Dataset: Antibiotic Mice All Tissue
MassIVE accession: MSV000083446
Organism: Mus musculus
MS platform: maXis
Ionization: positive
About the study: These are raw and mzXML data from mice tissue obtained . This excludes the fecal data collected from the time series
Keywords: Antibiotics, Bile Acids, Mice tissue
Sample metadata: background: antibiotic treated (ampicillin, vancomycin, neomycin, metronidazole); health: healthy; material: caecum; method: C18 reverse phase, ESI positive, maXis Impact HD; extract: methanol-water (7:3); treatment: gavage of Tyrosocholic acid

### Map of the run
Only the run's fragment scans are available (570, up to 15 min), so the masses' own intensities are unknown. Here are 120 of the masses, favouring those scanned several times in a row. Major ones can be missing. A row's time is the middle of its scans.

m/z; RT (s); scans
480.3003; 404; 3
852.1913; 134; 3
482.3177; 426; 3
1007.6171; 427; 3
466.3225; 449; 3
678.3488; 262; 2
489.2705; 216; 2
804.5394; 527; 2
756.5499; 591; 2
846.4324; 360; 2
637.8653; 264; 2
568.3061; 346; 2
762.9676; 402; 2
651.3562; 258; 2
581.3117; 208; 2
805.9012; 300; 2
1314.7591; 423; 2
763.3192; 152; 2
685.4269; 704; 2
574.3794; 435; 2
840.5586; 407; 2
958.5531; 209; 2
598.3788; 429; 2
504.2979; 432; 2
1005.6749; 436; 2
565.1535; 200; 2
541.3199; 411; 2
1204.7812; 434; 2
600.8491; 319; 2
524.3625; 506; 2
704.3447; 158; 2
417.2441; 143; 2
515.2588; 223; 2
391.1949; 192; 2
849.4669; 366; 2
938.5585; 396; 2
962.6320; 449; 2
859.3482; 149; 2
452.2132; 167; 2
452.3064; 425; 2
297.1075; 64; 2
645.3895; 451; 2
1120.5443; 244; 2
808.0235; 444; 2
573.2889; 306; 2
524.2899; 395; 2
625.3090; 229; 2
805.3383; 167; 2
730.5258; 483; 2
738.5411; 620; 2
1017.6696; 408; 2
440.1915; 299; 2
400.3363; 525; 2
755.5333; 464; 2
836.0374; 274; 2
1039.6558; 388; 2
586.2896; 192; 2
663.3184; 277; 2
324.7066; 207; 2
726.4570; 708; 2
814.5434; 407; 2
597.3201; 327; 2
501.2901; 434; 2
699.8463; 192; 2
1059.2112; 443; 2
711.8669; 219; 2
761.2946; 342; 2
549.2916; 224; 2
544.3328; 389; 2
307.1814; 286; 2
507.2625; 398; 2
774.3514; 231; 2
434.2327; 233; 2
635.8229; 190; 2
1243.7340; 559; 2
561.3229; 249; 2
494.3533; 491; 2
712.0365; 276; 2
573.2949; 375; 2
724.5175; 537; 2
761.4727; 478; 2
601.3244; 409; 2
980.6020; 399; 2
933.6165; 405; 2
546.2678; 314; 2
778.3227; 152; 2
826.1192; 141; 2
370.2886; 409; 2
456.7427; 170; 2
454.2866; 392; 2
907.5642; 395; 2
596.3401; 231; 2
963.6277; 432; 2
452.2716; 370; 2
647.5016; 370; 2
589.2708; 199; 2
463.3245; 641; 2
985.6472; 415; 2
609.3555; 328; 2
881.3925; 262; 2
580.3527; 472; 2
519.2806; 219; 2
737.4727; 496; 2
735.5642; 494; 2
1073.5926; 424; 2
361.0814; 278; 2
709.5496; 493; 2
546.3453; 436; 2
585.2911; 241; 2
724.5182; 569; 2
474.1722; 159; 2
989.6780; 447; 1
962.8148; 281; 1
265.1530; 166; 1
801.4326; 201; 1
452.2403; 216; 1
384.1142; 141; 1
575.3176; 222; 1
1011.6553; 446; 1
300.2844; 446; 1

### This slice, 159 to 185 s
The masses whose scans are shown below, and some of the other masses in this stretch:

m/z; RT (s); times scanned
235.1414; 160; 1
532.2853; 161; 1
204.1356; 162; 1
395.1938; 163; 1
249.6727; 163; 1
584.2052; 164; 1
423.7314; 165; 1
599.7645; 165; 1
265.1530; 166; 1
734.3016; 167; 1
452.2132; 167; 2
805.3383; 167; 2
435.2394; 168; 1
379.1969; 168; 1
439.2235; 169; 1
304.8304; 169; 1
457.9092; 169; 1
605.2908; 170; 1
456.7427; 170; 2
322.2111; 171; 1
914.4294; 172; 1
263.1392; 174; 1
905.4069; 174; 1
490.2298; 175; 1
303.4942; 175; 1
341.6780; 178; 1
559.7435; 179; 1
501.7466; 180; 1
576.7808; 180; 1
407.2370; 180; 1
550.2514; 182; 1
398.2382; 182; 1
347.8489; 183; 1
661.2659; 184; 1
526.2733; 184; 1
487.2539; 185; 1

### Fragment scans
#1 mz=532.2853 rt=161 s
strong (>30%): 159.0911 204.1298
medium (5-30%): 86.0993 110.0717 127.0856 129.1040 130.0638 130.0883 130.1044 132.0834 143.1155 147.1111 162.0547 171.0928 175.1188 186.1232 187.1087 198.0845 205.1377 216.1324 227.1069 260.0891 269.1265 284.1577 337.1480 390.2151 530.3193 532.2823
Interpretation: Tentatively CC(N)C(=O)NC(C)C(=O)NC(Cc1c[nH]c2ccccc12)C(=O)NCC(=O)NC(CCCCN)C(=O)O or a related isomer (C25H37N7O6, [M+H]+). This scan alone may not settle the call. Estimated probability 0.62.
Peak formulas, by exact mass: 110.0717: C5H8N3+ | 127.0856: C6H11N2O+ | 130.0638: C9H8N+ | 159.0911: C10H11N2+ | 162.0547: C9H8NO2+ | 175.1188: C6H15N4O2+ | 186.1232: C8H16N3O2+ | 187.1087: C8H15N2O3+ | 227.1069: C15H15O2+ | 532.2823: C25H38N7O6+ (precursor)

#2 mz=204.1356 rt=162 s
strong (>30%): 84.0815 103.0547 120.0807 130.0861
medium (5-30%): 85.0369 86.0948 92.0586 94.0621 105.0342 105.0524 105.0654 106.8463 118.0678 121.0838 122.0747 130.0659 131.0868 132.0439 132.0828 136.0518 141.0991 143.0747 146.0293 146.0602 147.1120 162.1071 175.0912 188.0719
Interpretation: Tentative composition C8H18N3O3+. The call may need more than this one scan.

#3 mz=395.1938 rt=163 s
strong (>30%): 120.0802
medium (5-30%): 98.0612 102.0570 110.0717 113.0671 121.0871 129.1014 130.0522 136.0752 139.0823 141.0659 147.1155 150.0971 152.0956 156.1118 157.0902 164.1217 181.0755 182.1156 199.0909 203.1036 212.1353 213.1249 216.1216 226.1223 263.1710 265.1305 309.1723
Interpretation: Likely formula C18H26N4O6 ([M+H]+, ion C18H27N4O6+). Estimated probability 0.92. Class: Polypeptides. This scan alone may not settle the call.
Peak formulas, by exact mass: 110.0717: C5H8N3+ | 120.0802: C8H10N+ | 129.1014: C6H13N2O+ | 130.0522: C8H6N2+• | 136.0752: C8H10NO+ | 141.0659: C6H9N2O2+ | 147.1155: C11H15+ | 156.1118: C7H14N3O+ | 181.0755: C12H9N2+ | 199.0909: C5H15N2O6+ | 203.1036: C8H15N2O4+ | 213.1249: C13H15N3+• | 216.1216: C10H18NO4+ | 226.1223: C15H16NO+ | 263.1710: C10H23N4O4+
Chance of each structure for C18H26N4O6 [M+H]+: CC(NC(=O)C(Cc1ccccc1)NC(=O)C(NC(=O)CN)C(C)O)C(=O)O (in silico) (0.18) | something else (0.82)

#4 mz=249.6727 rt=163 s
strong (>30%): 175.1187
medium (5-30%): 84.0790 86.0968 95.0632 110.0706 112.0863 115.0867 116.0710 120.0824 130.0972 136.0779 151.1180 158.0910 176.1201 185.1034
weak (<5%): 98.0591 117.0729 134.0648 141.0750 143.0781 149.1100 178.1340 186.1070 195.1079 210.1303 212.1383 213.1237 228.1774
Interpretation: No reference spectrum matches. Formula: undetermined.

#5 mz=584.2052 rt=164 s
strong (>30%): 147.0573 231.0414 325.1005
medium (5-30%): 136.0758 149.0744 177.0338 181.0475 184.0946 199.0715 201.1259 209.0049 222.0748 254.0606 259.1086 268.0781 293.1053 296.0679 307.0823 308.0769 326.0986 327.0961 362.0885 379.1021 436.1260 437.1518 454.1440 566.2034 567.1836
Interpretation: Tentative composition C21H38N5O10S2+. Estimated probability 0.52.
Peak formulas, by exact mass: 136.0758: C8H10NO+ | 149.0744: C5H13N2OS+ | 181.0475: C7H7N3O3+• | 199.0715: C8H11N2O4+ | 222.0748: C11H12NO4+

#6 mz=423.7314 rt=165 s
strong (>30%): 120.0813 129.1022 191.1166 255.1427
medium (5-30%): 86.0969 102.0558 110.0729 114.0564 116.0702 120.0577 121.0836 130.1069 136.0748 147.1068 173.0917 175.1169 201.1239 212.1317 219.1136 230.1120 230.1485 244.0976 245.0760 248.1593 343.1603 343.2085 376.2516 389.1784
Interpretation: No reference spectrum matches. Formula: undetermined. By mass alone: 120.0813 C8H10N+, 116.0702 C5H10NO2+, 102.0558 C4H8NO2+, 86.0969 C5H12N+. Commonly read as 120.0813 (phenylalanine immonium), though other structures fit.

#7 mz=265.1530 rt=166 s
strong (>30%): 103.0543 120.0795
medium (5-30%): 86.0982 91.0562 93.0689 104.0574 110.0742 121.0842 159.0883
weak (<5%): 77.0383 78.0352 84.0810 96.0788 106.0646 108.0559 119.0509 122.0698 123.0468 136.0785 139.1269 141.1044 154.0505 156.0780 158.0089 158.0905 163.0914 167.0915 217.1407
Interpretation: Likely formula C14H20N2O3 ([M+H]+, ion C14H21N2O3+). This scan alone may not settle the call. Estimated probability 0.84.
Peak formulas, by exact mass: 93.0689: C7H9+ | 103.0543: C8H7+ | 120.0795: C8H10N+
Chance of each structure for C14H20N2O3 [M+H]+: CC(C)NCC(=O)NC(Cc1ccccc1)C(=O)O (0.07) | Valylphenylalanine, CC(C)C(N)C(=O)NC(Cc1ccccc1)C(=O)O (0.05) | Phenylalanylvaline, CC(C)C(NC(=O)C(N)Cc1ccccc1)C(=O)O (0.04) | something else (0.84)

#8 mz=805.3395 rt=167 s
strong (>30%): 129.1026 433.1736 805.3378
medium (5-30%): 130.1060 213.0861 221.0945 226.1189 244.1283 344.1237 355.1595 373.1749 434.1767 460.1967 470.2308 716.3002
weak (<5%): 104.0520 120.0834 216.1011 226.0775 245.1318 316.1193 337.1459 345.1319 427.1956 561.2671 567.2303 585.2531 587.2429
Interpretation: Tentative composition C32H53N8O14S+. Estimated probability 0.58.
Peak formulas, by exact mass: 104.0520: C4H10NS+ | 120.0834: C5H14NS+ | 129.1026: C6H13N2O+ | 226.1189: C10H16N3O3+ | 805.3378: C32H53N8O14S+ (precursor)

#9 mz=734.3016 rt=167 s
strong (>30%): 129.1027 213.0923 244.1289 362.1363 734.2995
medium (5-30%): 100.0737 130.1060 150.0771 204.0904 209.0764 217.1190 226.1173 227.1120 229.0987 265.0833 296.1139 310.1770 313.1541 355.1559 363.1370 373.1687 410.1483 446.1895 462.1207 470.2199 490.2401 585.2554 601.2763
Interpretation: Tentative composition C29H48N7O13S+. Estimated probability 0.56.
Peak formulas, by exact mass: 129.1027: C6H13N2O+ | 150.0771: C6H8N5+ | 204.0904: C6H14N5OS+ | 226.1173: C10H16N3O3+ | 734.2995: C29H48N7O13S+ (precursor)
Chance of each structure for C29H47N7O13S [M+H]+: CSCCC(NC(=O)C(CC(=O)O)NC(=O)C(CCC(=O)O)NC(=O)C(CCCCN)NC(=O)C(N)CC(=O)O)C(=O)N1CCCC1C(=O)O (in silico) (0.11) | something else (0.89)

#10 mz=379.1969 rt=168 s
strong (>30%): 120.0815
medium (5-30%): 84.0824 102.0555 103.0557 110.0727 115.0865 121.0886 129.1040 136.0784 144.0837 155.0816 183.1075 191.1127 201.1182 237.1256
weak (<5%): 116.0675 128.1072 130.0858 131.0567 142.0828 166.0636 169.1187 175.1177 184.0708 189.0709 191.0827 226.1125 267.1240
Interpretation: Tentative composition C18H27N4O5+. Estimated probability 0.52.
Peak formulas, by exact mass: 102.0555: C4H8NO2+ | 115.0865: C5H11N2O+ | 120.0815: C8H10N+ | 130.0858: C6H12NO2+ | 155.0816: C7H11N2O2+ | 166.0636: C12H8N+ | 175.1177: C6H15N4O2+ | 183.1075: C4H15N4O4+ | 189.0709: C15H9+ | 191.1127: C6H15N4O3+

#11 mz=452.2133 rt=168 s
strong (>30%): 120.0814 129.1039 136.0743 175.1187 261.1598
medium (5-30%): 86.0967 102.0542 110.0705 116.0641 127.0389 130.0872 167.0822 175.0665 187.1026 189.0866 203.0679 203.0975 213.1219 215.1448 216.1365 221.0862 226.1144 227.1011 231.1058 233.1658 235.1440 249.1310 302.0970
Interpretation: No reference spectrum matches. Formula: undetermined. By mass alone: 130.0872 C6H12NO2+, 120.0814 C8H10N+, 102.0542 C4H8NO2+, 86.0967 C5H12N+. Commonly read as 120.0814 (phenylalanine immonium), 86.0967 (leucine or isoleucine immonium), though other structures fit.

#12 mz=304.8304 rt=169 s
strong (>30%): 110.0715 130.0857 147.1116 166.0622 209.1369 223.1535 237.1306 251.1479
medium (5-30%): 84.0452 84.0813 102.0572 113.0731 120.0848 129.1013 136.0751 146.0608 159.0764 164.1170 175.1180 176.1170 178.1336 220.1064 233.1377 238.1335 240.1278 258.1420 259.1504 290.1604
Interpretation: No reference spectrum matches. Formula: undetermined. By mass alone: 84.0813 C5H10N+, 84.0452 C4H6NO+. Commonly read as 84.0813 (lysine or pipecolate immonium), 84.0452 (glutamate or glutamine fragment), though other structures fit.

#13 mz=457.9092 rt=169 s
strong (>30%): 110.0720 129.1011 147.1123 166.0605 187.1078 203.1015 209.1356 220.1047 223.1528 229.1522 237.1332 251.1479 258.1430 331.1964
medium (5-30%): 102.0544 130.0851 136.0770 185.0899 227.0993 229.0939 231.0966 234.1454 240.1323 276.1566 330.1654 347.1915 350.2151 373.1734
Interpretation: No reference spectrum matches. Formula: undetermined. By mass alone: 102.0544 C4H8NO2+.

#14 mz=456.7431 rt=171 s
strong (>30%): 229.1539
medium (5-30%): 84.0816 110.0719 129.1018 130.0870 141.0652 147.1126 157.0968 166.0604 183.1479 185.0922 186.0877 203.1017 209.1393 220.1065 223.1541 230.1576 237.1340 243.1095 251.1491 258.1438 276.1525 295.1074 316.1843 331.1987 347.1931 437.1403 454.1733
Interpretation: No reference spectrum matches. Formula: undetermined. By mass alone: 141.0652 C6H9N2O2+, 130.0870 C6H12NO2+, 84.0816 C5H10N+.

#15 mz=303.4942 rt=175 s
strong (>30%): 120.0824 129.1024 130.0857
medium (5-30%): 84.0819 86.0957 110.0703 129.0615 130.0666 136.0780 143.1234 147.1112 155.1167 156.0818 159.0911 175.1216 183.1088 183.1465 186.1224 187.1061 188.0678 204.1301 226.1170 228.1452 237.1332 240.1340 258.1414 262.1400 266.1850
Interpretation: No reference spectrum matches. Formula: undetermined. By mass alone: 86.0957 C5H12N+. Commonly read as 86.0957 (leucine or isoleucine immonium), though other structures fit.

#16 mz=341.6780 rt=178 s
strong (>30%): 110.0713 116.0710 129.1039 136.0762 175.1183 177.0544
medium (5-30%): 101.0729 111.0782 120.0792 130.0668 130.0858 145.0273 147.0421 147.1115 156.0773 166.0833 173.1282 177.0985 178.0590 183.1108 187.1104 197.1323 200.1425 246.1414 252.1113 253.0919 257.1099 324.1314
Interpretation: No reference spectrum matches. Formula: undetermined. By mass alone: 136.0762 C8H10NO+, 116.0710 C5H10NO2+. Commonly read as 136.0762 (tyrosine immonium), though other structures fit.

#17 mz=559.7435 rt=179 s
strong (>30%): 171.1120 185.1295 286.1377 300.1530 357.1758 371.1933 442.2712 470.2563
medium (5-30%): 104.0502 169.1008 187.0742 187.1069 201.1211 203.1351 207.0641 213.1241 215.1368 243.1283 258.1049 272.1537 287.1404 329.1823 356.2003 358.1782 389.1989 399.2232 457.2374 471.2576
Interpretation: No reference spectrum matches. Formula: undetermined. By mass alone: 169.1008 C13H13+, 104.0502 C7H6N+.

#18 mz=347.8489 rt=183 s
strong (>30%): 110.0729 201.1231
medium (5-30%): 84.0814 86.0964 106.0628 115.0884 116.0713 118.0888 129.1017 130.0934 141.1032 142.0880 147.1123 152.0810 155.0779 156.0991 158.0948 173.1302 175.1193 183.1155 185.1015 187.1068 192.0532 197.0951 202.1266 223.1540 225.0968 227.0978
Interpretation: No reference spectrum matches. Formula: undetermined. By mass alone: 141.1032 C7H13N2O+, 116.0713 C5H10NO2+, 86.0964 C5H12N+, 84.0814 C5H10N+. Commonly read as 86.0964 (leucine or isoleucine immonium), 84.0814 (lysine or pipecolate immonium), though other structures fit.

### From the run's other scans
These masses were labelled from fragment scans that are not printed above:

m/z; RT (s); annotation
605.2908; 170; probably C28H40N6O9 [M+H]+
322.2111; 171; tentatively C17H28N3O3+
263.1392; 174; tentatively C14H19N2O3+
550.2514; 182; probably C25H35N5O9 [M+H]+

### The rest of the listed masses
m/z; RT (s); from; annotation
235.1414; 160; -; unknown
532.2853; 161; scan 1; tentatively CC(N)C(=O)NC(C)C(=O)NC(Cc1c[nH]c2ccccc12)C(=O)NCC(=O)NC(CCCCN)C(=O)O or an isomer, C25H37N7O6 [M+H]+
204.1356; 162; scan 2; tentatively C8H18N3O3+
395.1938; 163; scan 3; probably C18H26N4O6 [M+H]+
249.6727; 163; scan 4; unknown
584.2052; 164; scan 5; tentatively C21H38N5O10S2+
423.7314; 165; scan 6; unknown
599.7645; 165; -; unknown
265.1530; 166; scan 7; probably C14H20N2O3 [M+H]+
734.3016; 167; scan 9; tentatively C29H48N7O13S+
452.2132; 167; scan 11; unknown
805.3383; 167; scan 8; tentatively C32H53N8O14S+
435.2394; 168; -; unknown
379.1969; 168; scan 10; tentatively C18H27N4O5+
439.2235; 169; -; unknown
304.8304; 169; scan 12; unknown
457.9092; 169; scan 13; unknown
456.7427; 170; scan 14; unknown
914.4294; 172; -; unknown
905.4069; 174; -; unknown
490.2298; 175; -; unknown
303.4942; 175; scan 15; unknown
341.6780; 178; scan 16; unknown
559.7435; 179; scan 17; unknown
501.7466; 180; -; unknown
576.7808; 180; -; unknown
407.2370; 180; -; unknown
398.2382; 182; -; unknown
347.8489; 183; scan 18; unknown
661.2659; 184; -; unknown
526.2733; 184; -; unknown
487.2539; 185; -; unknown